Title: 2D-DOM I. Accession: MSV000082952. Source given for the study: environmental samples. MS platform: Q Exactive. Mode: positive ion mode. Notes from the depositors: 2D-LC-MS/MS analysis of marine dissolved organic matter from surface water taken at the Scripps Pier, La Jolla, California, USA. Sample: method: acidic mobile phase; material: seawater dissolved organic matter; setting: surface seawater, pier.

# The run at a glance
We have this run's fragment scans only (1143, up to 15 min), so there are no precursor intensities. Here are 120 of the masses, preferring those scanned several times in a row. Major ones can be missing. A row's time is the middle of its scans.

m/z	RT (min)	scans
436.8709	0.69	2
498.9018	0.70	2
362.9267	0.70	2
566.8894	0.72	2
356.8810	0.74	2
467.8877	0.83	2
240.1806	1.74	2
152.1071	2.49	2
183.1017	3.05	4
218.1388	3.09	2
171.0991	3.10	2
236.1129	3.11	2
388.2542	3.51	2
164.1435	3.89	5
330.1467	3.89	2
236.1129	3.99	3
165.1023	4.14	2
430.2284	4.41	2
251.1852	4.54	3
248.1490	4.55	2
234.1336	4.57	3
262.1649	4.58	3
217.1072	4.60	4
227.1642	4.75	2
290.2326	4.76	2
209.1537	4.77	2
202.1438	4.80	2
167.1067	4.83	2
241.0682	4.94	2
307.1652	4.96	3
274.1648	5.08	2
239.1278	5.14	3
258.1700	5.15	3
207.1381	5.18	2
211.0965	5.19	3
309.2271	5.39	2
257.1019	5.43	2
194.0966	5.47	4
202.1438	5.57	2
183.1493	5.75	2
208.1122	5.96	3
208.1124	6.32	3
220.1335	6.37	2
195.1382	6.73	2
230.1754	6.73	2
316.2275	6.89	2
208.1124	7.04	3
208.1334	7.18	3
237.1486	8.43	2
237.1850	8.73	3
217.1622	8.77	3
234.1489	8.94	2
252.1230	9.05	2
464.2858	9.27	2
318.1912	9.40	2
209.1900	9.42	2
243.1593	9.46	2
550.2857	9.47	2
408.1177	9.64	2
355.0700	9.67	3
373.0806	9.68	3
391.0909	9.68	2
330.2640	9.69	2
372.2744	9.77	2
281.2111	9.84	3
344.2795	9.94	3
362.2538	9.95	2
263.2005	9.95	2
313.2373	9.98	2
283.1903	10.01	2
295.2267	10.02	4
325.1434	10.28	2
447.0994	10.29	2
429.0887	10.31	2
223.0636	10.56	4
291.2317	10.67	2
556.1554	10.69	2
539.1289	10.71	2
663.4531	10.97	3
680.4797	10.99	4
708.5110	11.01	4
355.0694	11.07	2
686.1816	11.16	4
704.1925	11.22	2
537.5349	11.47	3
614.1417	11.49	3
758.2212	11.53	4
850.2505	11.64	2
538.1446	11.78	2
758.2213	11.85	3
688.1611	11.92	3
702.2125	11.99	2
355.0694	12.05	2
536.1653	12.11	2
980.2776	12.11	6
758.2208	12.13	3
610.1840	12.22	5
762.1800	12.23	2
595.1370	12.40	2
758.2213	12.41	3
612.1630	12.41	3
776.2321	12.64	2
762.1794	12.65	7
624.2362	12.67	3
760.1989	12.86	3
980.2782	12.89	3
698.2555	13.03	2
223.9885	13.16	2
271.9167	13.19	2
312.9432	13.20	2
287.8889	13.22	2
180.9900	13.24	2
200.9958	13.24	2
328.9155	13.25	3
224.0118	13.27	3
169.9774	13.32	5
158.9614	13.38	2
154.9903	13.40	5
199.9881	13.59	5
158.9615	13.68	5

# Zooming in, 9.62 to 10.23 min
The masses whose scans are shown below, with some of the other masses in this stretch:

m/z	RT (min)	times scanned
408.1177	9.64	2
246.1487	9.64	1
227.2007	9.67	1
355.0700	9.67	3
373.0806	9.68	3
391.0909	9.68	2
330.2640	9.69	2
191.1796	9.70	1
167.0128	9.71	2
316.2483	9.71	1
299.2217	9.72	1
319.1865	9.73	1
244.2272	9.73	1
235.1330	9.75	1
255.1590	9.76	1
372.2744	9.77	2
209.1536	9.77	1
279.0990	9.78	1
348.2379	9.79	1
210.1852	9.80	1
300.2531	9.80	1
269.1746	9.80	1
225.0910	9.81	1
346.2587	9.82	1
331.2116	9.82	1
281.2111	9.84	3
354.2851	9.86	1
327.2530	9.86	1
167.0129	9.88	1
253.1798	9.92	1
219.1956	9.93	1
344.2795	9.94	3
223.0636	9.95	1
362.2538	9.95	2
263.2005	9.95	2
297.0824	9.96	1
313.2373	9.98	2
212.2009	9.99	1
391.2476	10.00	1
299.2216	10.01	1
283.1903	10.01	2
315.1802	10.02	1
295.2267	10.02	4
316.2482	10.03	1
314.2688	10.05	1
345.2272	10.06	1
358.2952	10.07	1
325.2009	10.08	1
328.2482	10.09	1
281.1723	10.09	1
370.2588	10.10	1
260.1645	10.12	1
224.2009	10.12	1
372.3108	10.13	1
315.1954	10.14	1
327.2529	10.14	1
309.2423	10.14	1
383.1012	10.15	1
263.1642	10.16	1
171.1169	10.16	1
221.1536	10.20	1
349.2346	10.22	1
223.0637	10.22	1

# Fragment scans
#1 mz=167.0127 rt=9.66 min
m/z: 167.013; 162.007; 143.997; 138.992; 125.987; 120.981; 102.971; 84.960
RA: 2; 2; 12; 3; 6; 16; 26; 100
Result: Reads as inorganic or metal-containing ion. Confidence 0.80.

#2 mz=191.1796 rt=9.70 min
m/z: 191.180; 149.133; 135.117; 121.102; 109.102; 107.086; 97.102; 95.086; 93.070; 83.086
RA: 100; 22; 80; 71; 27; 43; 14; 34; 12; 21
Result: Ion formula C14H23+; adduct and structure open. Confidence 1.00.
Annotated peaks:
- m/z 83.086 C6H11+
- m/z 93.070 C7H9+ (loss of C7H14)
- m/z 95.086 C7H11+ (loss of C7H12)
- m/z 97.102 C7H13+ (loss of C7H10)
- m/z 107.086 C8H11+ (loss of C6H12)
- m/z 109.102 C8H13+ (loss of C6H10)
- m/z 121.102 C9H13+ (loss of C5H10)
- m/z 135.117 C10H15+ (loss of C4H8)
- m/z 149.133 C11H17+ (loss of C3H6)
- m/z 191.180 precursor

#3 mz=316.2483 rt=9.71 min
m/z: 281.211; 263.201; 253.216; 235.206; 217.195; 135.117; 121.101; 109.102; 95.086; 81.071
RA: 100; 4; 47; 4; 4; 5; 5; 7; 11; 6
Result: Ion formula C17H34NO4+; adduct and structure open. Confidence 1.00.
Annotated peaks:
- m/z 81.071 C6H9+
- m/z 95.086 C7H11+
- m/z 109.102 C8H13+
- m/z 121.101 C9H13+
- m/z 135.117 C10H15+
- m/z 217.195 C16H25+
- m/z 253.216 C16H29O2+ (loss of CH5NO2)
- m/z 263.201 C17H27O2+ (loss of 2 H2O + NH3)
- m/z 281.211 C17H29O3+ (loss of H2O + NH3)

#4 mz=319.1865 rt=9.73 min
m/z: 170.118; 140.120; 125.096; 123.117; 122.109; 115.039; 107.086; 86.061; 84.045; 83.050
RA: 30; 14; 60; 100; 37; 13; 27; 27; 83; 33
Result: Tentative composition C14H27N2O6+. Another ion of the same compound would help confirm this. Confidence 0.51.
Annotated peaks:
- m/z 83.050 C5H7O+
- m/z 84.045 C4H6NO+
- m/z 86.061 C4H8NO+
- m/z 107.086 C8H11+
- m/z 115.039 C5H7O3+
- m/z 123.117 C9H15+
- m/z 125.096 C8H13O+
- m/z 170.118 C9H16NO2+

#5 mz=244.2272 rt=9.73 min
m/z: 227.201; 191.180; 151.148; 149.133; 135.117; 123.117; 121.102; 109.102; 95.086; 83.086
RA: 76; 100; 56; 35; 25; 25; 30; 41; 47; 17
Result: Ion formula C14H30NO2+; adduct and structure open. Confidence 1.00.
Annotated peaks:
- m/z 83.086 C6H11+
- m/z 95.086 C7H11+
- m/z 109.102 C8H13+
- m/z 121.102 C9H13+
- m/z 123.117 C9H15+
- m/z 149.133 C11H17+
- m/z 151.148 C11H19+
- m/z 191.180 C14H23+ (loss of 2 H2O + NH3)
- m/z 227.201 C14H27O2+ (loss of NH3)

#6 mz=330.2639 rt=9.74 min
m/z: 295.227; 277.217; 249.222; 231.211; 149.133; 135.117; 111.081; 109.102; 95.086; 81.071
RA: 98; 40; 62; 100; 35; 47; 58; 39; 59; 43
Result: Ion formula C18H36NO4+; adduct and structure open. Confidence 1.00.
Annotated peaks:
- m/z 81.071 C6H9+
- m/z 95.086 C7H11+
- m/z 109.102 C8H13+
- m/z 111.081 C7H11O+
- m/z 135.117 C10H15+
- m/z 149.133 C11H17+
- m/z 231.211 C17H27+
- m/z 249.222 C17H29O+
- m/z 277.217 C18H29O2+ (loss of 2 H2O + NH3)
- m/z 295.227 C18H31O3+ (loss of H2O + NH3)

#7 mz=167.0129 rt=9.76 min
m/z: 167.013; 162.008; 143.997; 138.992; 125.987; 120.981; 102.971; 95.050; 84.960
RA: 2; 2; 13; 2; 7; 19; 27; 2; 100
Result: Reads as inorganic or metal-containing ion. Confidence 0.80.

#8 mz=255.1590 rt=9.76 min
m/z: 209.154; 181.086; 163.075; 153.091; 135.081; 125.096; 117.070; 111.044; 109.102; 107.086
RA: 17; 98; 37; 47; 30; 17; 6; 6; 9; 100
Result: Ion C14H23O4+, likely [M+H]+ of C14H22O4; structure open. Confidence 0.96.
Annotated peaks:
- m/z 107.086 C8H11+
- m/z 109.102 C8H13+
- m/z 111.044 C6H7O2+
- m/z 117.070 C9H9+
- m/z 125.096 C8H13O+
- m/z 135.081 C9H11O+
- m/z 153.091 C9H13O2+
- m/z 181.086 C10H13O3+ (loss of C4H10O)
- m/z 209.154 C13H21O2+ (loss of CH2O2)

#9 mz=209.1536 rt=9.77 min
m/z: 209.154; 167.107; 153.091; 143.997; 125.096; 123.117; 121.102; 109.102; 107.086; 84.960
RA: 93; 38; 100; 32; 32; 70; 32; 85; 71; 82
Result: Ion formula C13H21O2+; adduct and structure open. Confidence 0.99.
Annotated peaks:
- m/z 107.086 C8H11+
- m/z 109.102 C8H13+
- m/z 121.102 C9H13+ (loss of C4H8O2)
- m/z 123.117 C9H15+ (loss of C4H6O2)
- m/z 125.096 C8H13O+ (loss of C5H8O)
- m/z 153.091 C9H13O2+ (loss of C4H8)
- m/z 167.107 C10H15O2+ (loss of C3H6)
- m/z 209.154 precursor

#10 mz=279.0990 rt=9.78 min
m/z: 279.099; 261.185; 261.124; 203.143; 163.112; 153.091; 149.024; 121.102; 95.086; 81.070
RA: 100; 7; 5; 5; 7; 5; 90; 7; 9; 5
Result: Fragments with one fitting formula: 121.102 C9H13+, 95.086 C7H11+, 81.070 C6H9+. Ranked ion formulas (unconfirmed): C11H20O6P+, score 0.40. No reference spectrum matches.

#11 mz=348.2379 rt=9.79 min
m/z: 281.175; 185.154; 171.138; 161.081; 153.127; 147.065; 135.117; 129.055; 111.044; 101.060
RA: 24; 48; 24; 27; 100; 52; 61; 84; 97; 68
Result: Ion C17H34NO6+, likely [M+NH4]+ of C17H30O6; structure open. Confidence 0.99. Class: Fatty Acyls.
Annotated peaks:
- m/z 101.060 C5H9O2+
- m/z 111.044 C6H7O2+
- m/z 129.055 C6H9O3+
- m/z 135.117 C10H15+
- m/z 147.065 C6H11O4+
- m/z 153.127 C10H17O+
- m/z 161.081 C7H13O4+
- m/z 171.138 C10H19O2+
- m/z 185.154 C11H21O2+
- m/z 281.175 C16H25O4+

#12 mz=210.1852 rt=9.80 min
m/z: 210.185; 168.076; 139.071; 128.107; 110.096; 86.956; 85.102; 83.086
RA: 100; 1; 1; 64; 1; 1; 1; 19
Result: Ion formula C13H24NO+; adduct and structure open. Confidence 1.00.
Annotated peaks:
- m/z 83.086 C6H11+
- m/z 128.107 C7H14NO+ (loss of C6H10)
- m/z 210.185 precursor

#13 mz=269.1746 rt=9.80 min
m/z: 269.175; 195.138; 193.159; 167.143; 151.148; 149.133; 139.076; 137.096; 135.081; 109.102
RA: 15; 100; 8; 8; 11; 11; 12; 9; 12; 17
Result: Ion C15H25O4+, likely [M+H]+ of C15H24O4; structure open. Confidence 0.91.
Annotated peaks:
- m/z 109.102 C8H13+
- m/z 135.081 C9H11O+
- m/z 137.096 C9H13O+
- m/z 139.076 C8H11O2+
- m/z 149.133 C11H17+
- m/z 151.148 C11H19+
- m/z 167.143 C11H19O+
- m/z 193.159 C13H21O+ (loss of C2H4O3)
- m/z 195.138 C12H19O2+ (loss of C3H6O2)
- m/z 269.175 precursor

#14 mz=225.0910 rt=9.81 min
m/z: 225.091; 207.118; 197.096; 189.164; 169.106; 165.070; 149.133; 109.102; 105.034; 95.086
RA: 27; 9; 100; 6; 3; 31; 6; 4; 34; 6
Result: Tentatively methyl 2-hydroxy-2,2-diphenylacetate, COC(=O)C(O)(c1ccccc1)c1ccccc1 (C15H14O3, [M+H-H2O]+). Confidence 0.65.
Chance of each structure for C15H14O3 [M+H-H2O]+:
- methyl 2-hydroxy-2,2-diphenylacetate, COC(=O)C(O)(c1ccccc1)c1ccccc1, p=0.65
- none of these, p=0.35
Annotated peaks:
- m/z 105.034 C7H5O+
- m/z 165.070 C13H9+ (loss of C2H4O2)
- m/z 197.096 C14H13O+ (loss of CO)
- m/z 225.091 precursor

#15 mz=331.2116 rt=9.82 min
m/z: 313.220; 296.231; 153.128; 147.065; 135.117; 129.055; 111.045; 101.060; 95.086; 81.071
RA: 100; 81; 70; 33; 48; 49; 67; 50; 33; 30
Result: Appears at about the same time as scan 11, and together they fit one molecule, C17H30O6, as [M+NH4]+ there and [M+H]+ here. The ion is then C17H31O6+.
Annotated peaks:
- m/z 81.071 C6H9+
- m/z 95.086 C7H11+
- m/z 101.060 C5H9O2+
- m/z 111.045 C6H7O2+
- m/z 129.055 C6H9O3+
- m/z 135.117 C10H15+
- m/z 147.065 C6H11O4+
- m/z 153.128 C10H17O+

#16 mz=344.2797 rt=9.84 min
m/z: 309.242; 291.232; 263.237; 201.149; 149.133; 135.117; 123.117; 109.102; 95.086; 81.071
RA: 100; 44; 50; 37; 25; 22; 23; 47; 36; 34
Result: Ion C19H38NO4+, likely [M+NH4]+ of C19H34O4; structure open. Confidence 0.95.
Annotated peaks:
- m/z 81.071 C6H9+
- m/z 95.086 C7H11+
- m/z 109.102 C8H13+
- m/z 123.117 C9H15+
- m/z 135.117 C10H15+
- m/z 149.133 C11H17+
- m/z 201.149 C11H21O3+
- m/z 263.237 C18H31O+
- m/z 291.232 C19H31O2+ (loss of 2 H2O + NH3)
- m/z 309.242 C19H33O3+ (loss of H2O + NH3)

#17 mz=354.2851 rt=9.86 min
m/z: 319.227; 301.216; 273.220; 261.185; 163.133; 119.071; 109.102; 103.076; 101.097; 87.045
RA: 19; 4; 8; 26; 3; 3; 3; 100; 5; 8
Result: Fragments with one fitting formula: 103.076 C5H11O2+, 87.045 C4H7O2+. No confident formula. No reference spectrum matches.

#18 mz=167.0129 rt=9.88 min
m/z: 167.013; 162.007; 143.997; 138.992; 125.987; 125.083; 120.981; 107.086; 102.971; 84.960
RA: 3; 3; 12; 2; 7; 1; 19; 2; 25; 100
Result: Reads as inorganic or metal-containing ion. Confidence 0.80.

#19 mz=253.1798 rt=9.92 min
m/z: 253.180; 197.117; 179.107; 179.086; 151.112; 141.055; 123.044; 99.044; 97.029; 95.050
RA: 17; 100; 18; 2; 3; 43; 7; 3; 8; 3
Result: Ion C15H25O3+, likely [M+H]+ of C15H24O3; structure open. Confidence 0.94.
Chance of each structure for C15H24O3 [M+H]+:
- 5,7-ditert-butyl-8-oxabicyclo[3.2.1]octane-3,6-dione, CC(C)(C)C1C(=O)C2(C(C)(C)C)CC(=O)CC1O2, p=0.09
- CC(C)(C)CC(=O)C=CC=CC(=O)OC(C)(C)C (in silico), p=0.04
- none of these, p=0.87
Annotated peaks:
- m/z 97.029 C5H5O2+
- m/z 123.044 C7H7O2+
- m/z 141.055 C7H9O3+
- m/z 179.107 C11H15O2+ (loss of C4H10O)
- m/z 197.117 C11H17O3+ (loss of C4H8)
- m/z 253.180 precursor

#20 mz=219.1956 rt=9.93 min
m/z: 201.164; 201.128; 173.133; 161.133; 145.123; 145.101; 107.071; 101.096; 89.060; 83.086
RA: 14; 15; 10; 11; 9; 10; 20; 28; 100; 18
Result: [M+H]+ of C12H26O3; a weak lead is 1-[2-(2-butoxyethoxy)ethoxy]butane, CCCCOCCOCCOCCCC or something close to it. Confidence 0.51. Class: Organooxygen compounds.
Annotated peaks:
- m/z 83.086 C6H11+
- m/z 101.096 C6H13O+
- m/z 107.071 C4H11O3+
- m/z 145.123 C8H17O2+ (loss of C4H10O)

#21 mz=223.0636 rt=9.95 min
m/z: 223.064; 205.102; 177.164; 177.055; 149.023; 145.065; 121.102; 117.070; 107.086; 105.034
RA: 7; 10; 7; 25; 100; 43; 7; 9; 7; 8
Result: Fragments with one fitting formula: 117.070 C9H9+, 107.086 C8H11+. No confident formula. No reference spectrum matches.

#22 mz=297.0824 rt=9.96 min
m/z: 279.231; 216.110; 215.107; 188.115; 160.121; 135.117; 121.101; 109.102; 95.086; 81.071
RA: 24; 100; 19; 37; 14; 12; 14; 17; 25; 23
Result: Reads as metal adduct ion. A better scan would help confirm this. Confidence 0.78.

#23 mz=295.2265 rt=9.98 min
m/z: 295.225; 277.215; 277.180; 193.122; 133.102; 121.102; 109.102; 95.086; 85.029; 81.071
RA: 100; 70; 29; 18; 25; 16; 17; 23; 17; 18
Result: Fragments with one fitting formula: 133.102 C10H13+, 121.102 C9H13+, 109.102 C8H13+, 95.086 C7H11+, 85.029 C4H5O2+, 81.071 C6H9+. No confident formula. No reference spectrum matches.

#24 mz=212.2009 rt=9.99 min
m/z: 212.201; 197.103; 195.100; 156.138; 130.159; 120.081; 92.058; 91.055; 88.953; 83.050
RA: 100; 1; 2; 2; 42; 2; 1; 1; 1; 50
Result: Ion C13H26NO+, likely [M+H]+ of C13H25NO; structure open. Confidence 0.99. Class: Fatty Acyls.
Chance of each structure for C13H25NO [M+H]+:
- CCCCCCCCNC(=O)C=C(C)C (in silico), p=0.19
- N,N-dibutyl-3-methylbut-2-enamide, CCCCN(CCCC)C(=O)C=C(C)C, p=0.03
- none of these, p=0.78
Annotated peaks:
- m/z 83.050 C5H7O+
- m/z 130.159 C8H20N+ (loss of C5H6O)
- m/z 156.138 C9H18NO+ (loss of C4H8)
- m/z 212.201 precursor

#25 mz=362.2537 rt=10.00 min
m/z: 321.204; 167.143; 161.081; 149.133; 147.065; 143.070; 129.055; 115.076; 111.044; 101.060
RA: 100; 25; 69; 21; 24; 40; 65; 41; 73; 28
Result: Ion C18H36NO6+, likely [M+NH4]+ of C18H32O6; structure open. Confidence 0.97. Class: Fatty Acyls.
Annotated peaks:
- m/z 101.060 C5H9O2+
- m/z 111.044 C6H7O2+
- m/z 115.076 C6H11O2+
- m/z 129.055 C6H9O3+
- m/z 143.070 C7H11O3+
- m/z 147.065 C6H11O4+
- m/z 149.133 C11H17+
- m/z 161.081 C7H13O4+
- m/z 167.143 C11H19O+

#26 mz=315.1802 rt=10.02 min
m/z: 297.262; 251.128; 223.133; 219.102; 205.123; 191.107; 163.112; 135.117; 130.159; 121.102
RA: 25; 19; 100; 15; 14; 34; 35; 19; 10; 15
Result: Ion C16H27O6+, likely [M+H]+ of C16H26O6; structure open. Confidence 0.93.
Annotated peaks:
- m/z 121.102 C9H13+
- m/z 135.117 C10H15+
- m/z 163.112 C11H15O+
- m/z 205.123 C13H17O2+
- m/z 219.102 C13H15O3+
- m/z 223.133 C13H19O3+ (loss of C3H8O3)
- m/z 251.128 C14H19O4+

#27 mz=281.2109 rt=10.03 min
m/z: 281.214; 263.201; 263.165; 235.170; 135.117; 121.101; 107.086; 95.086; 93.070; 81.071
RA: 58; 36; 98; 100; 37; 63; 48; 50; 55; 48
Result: Precursor loses H2O to 263.201, C2H6O to 235.170. Fragments with one fitting formula: 135.117 C10H15+, 121.101 C9H13+, 107.086 C8H11+, 95.086 C7H11+, 93.070 C7H9+, 81.071 C6H9+. No confident formula. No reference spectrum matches.

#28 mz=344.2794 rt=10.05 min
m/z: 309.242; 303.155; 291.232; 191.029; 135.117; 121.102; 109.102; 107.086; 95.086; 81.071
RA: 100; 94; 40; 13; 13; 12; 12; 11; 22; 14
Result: Tentatively the lipid FA 19:2;O2 (C19H34O4, [M+NH4]+). Confidence 0.54.
Annotated peaks:
- m/z 81.071 C6H9+
- m/z 95.086 C7H11+
- m/z 107.086 C8H11+
- m/z 109.102 C8H13+
- m/z 121.102 C9H13+
- m/z 135.117 C10H15+
- m/z 291.232 C19H31O2+ (loss of 2 H2O + NH3)
- m/z 309.242 C19H33O3+ (loss of H2O + NH3)

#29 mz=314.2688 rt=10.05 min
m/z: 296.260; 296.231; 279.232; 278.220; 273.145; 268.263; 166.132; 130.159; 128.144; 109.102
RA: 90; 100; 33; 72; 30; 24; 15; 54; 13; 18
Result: Ion formula C18H36NO3+; adduct and structure open.

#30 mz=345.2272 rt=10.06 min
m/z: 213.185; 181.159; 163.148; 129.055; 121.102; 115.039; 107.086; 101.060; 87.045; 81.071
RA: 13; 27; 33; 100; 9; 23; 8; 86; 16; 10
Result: Ion C18H33O6+, likely [M+H]+ of C18H32O6; structure open. Confidence 0.75.
Annotated peaks:
- m/z 81.071 C6H9+
- m/z 87.045 C4H7O2+
- m/z 101.060 C5H9O2+
- m/z 107.086 C8H11+
- m/z 115.039 C5H7O3+
- m/z 121.102 C9H13+
- m/z 129.055 C6H9O3+
- m/z 163.148 C12H19+
- m/z 181.159 C12H21O+
- m/z 213.185 C13H25O2+

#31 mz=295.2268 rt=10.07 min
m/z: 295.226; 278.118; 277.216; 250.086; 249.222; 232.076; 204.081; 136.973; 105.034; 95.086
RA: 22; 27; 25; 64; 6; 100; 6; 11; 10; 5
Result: Tentative composition C18H31O3+. Some main peaks are unassigned, so the spectrum may be mixed.

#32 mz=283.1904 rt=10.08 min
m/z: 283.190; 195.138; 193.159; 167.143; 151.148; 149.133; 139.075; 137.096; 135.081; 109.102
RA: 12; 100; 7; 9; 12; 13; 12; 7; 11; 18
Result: Ion C16H27O4+, likely [M+H]+ of C16H26O4; structure open. Confidence 0.95.
Annotated peaks:
- m/z 109.102 C8H13+
- m/z 135.081 C9H11O+
- m/z 137.096 C9H13O+
- m/z 139.075 C8H11O2+
- m/z 149.133 C11H17+
- m/z 151.148 C11H19+
- m/z 167.143 C11H19O+
- m/z 193.159 C13H21O+ (loss of C3H6O3)
- m/z 195.138 C12H19O2+ (loss of C4H8O2)
- m/z 283.190 precursor

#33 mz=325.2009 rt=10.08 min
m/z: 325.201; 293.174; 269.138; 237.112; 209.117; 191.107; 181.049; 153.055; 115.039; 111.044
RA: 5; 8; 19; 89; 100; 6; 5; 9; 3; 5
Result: Ion C18H29O5+, likely [M+H]+ of C18H28O5; structure open. Confidence 0.84.
Annotated peaks:
- m/z 111.044 C6H7O2+
- m/z 153.055 C8H9O3+
- m/z 181.049 C9H9O4+
- m/z 191.107 C12H15O2+
- m/z 209.117 C12H17O3+
- m/z 237.112 C13H17O4+ (loss of C5H12O)
- m/z 269.138 C14H21O5+ (loss of C4H8)
- m/z 293.174 C17H25O4+ (loss of CH4O)
- m/z 325.201 precursor

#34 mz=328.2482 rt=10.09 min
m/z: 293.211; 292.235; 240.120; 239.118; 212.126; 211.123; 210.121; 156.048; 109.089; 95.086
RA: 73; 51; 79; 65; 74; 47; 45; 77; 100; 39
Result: Ion formula C18H34NO4+; adduct and structure open. A better scan would help confirm this.

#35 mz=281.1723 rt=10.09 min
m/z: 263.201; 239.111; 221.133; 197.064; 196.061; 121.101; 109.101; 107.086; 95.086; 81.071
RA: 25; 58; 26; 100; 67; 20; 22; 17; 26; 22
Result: Tentative composition C14H26NaO4+. The call may need more than this one scan.

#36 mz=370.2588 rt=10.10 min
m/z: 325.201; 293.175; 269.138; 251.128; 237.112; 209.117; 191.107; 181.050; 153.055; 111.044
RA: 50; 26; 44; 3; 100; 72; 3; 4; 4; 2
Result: Tentative composition C20H36NO5+. Confidence 0.58.
Annotated peaks:
- m/z 153.055 C8H9O3+
- m/z 181.050 C9H9O4+
- m/z 209.117 C12H17O3+
- m/z 269.138 C14H21O5+
- m/z 293.175 C17H25O4+
- m/z 325.201 C18H29O5+ (loss of C2H7N)

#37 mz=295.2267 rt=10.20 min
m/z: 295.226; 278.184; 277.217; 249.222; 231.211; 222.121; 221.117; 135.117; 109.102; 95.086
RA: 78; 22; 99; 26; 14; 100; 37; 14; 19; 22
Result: Ion formula C18H31O3+; adduct and structure open. Confidence 1.00.
Annotated peaks:
- m/z 95.086 C7H11+
- m/z 109.102 C8H13+
- m/z 135.117 C10H15+
- m/z 231.211 C17H27+ (loss of CH2O2 + H2O)
- m/z 249.222 C17H29O+ (loss of CH2O2)
- m/z 277.217 C18H29O2+ (loss of H2O)
- m/z 295.226 precursor

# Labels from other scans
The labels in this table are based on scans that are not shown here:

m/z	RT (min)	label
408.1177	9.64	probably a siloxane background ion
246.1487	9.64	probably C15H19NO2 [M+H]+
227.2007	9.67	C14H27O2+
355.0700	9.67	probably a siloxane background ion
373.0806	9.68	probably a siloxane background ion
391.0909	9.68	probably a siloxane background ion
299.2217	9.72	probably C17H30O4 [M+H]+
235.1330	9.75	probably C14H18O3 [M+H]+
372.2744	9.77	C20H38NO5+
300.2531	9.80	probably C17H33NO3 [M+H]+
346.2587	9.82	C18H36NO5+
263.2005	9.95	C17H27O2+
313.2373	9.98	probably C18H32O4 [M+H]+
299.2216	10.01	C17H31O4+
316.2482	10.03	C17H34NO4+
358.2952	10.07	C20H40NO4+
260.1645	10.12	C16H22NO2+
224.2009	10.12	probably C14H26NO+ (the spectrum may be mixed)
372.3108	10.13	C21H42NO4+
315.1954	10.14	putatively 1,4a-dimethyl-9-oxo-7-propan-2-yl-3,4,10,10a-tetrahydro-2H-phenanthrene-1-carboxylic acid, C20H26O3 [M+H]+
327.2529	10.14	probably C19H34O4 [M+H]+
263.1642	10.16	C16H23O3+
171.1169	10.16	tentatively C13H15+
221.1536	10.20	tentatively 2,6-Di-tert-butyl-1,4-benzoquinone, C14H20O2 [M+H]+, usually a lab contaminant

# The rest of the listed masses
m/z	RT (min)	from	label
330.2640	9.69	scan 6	C18H36NO4+
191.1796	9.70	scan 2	C14H23+
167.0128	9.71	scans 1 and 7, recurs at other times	probably an inorganic or metal-containing ion (perhaps background, or a peak's tail)
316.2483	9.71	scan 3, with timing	probably [M+NH4]+ of the molecule that gives 299.2217 (C17H30O4)
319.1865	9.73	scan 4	tentatively C14H27N2O6+
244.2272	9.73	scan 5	C14H30NO2+
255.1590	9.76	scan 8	probably C14H22O4 [M+H]+
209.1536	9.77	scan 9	C13H21O2+
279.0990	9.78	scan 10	no label
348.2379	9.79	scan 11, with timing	probably [M+NH4]+ of the molecule that gives 331.2116 (C17H30O6)
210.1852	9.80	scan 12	C13H24NO+
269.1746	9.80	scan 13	probably C15H24O4 [M+H]+
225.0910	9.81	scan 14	tentatively methyl 2-hydroxy-2,2-diphenylacetate, C15H14O3 [M+H-H2O]+
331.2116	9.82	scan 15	probably C17H30O6 [M+H]+
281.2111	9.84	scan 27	no label
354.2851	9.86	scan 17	no label
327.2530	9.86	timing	probably [M+H]+ of the molecule that gives 344.2795 (tentatively FA 19:2;O2)
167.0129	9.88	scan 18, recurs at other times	probably an inorganic or metal-containing ion (perhaps background, or a peak's tail)
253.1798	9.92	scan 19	probably C15H24O3 [M+H]+
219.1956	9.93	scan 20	tentatively 1-[2-(2-butoxyethoxy)ethoxy]butane or an isomer, C12H26O3 [M+H]+, usually a lab contaminant
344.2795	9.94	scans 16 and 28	tentatively FA 19:2;O2, C19H34O4 [M+NH4]+
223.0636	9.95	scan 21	no label
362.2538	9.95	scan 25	probably C18H32O6 [M+NH4]+
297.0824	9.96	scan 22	probably a metal adduct ion
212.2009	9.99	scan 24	probably C13H25NO [M+H]+
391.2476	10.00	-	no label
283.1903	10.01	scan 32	probably C16H26O4 [M+H]+
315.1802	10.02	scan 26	probably C16H26O6 [M+H]+
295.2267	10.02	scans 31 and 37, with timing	probably [M+H-H2O]+ of the molecule that gives 313.2373 (C18H32O4)
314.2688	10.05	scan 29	probably C18H36NO3+
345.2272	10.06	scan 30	probably C18H32O6 [M+H]+
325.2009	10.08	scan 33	probably C18H28O5 [M+H]+
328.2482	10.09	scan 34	probably C18H34NO4+
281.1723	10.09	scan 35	tentatively C14H26NaO4+
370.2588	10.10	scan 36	tentatively C20H36NO5+
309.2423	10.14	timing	probably [M+H-H2O]+ of the molecule that gives 327.2529 (C19H34O4)
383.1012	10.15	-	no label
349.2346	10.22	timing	probably [M+Na]+ of the molecule that gives 327.2529 (C19H34O4)
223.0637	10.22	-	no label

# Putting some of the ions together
- At 9.72 min, 2 masses probably come from one molecule, C17H30O4: 299.2217 [M+H]+ and 316.2483 [M+NH4]+.
- At 9.82 min, 2 masses probably come from one molecule, C17H30O6: 331.2116 [M+H]+ and 348.2379 [M+NH4]+.
- At 9.94 min, 2 masses probably come from one molecule, tentatively FA 19:2;O2 (C19H34O4): 344.2795 [M+NH4]+ and 327.2530 [M+H]+.
- At 9.98 min, 2 masses probably come from one molecule, C18H32O4: 313.2373 [M+H]+ and 295.2267 [M+H-H2O]+.
- At 10.14 min, 3 masses probably come from one molecule, C19H34O4: 327.2529 [M+H]+, 349.2346 [M+Na]+ and 309.2423 [M+H-H2O]+.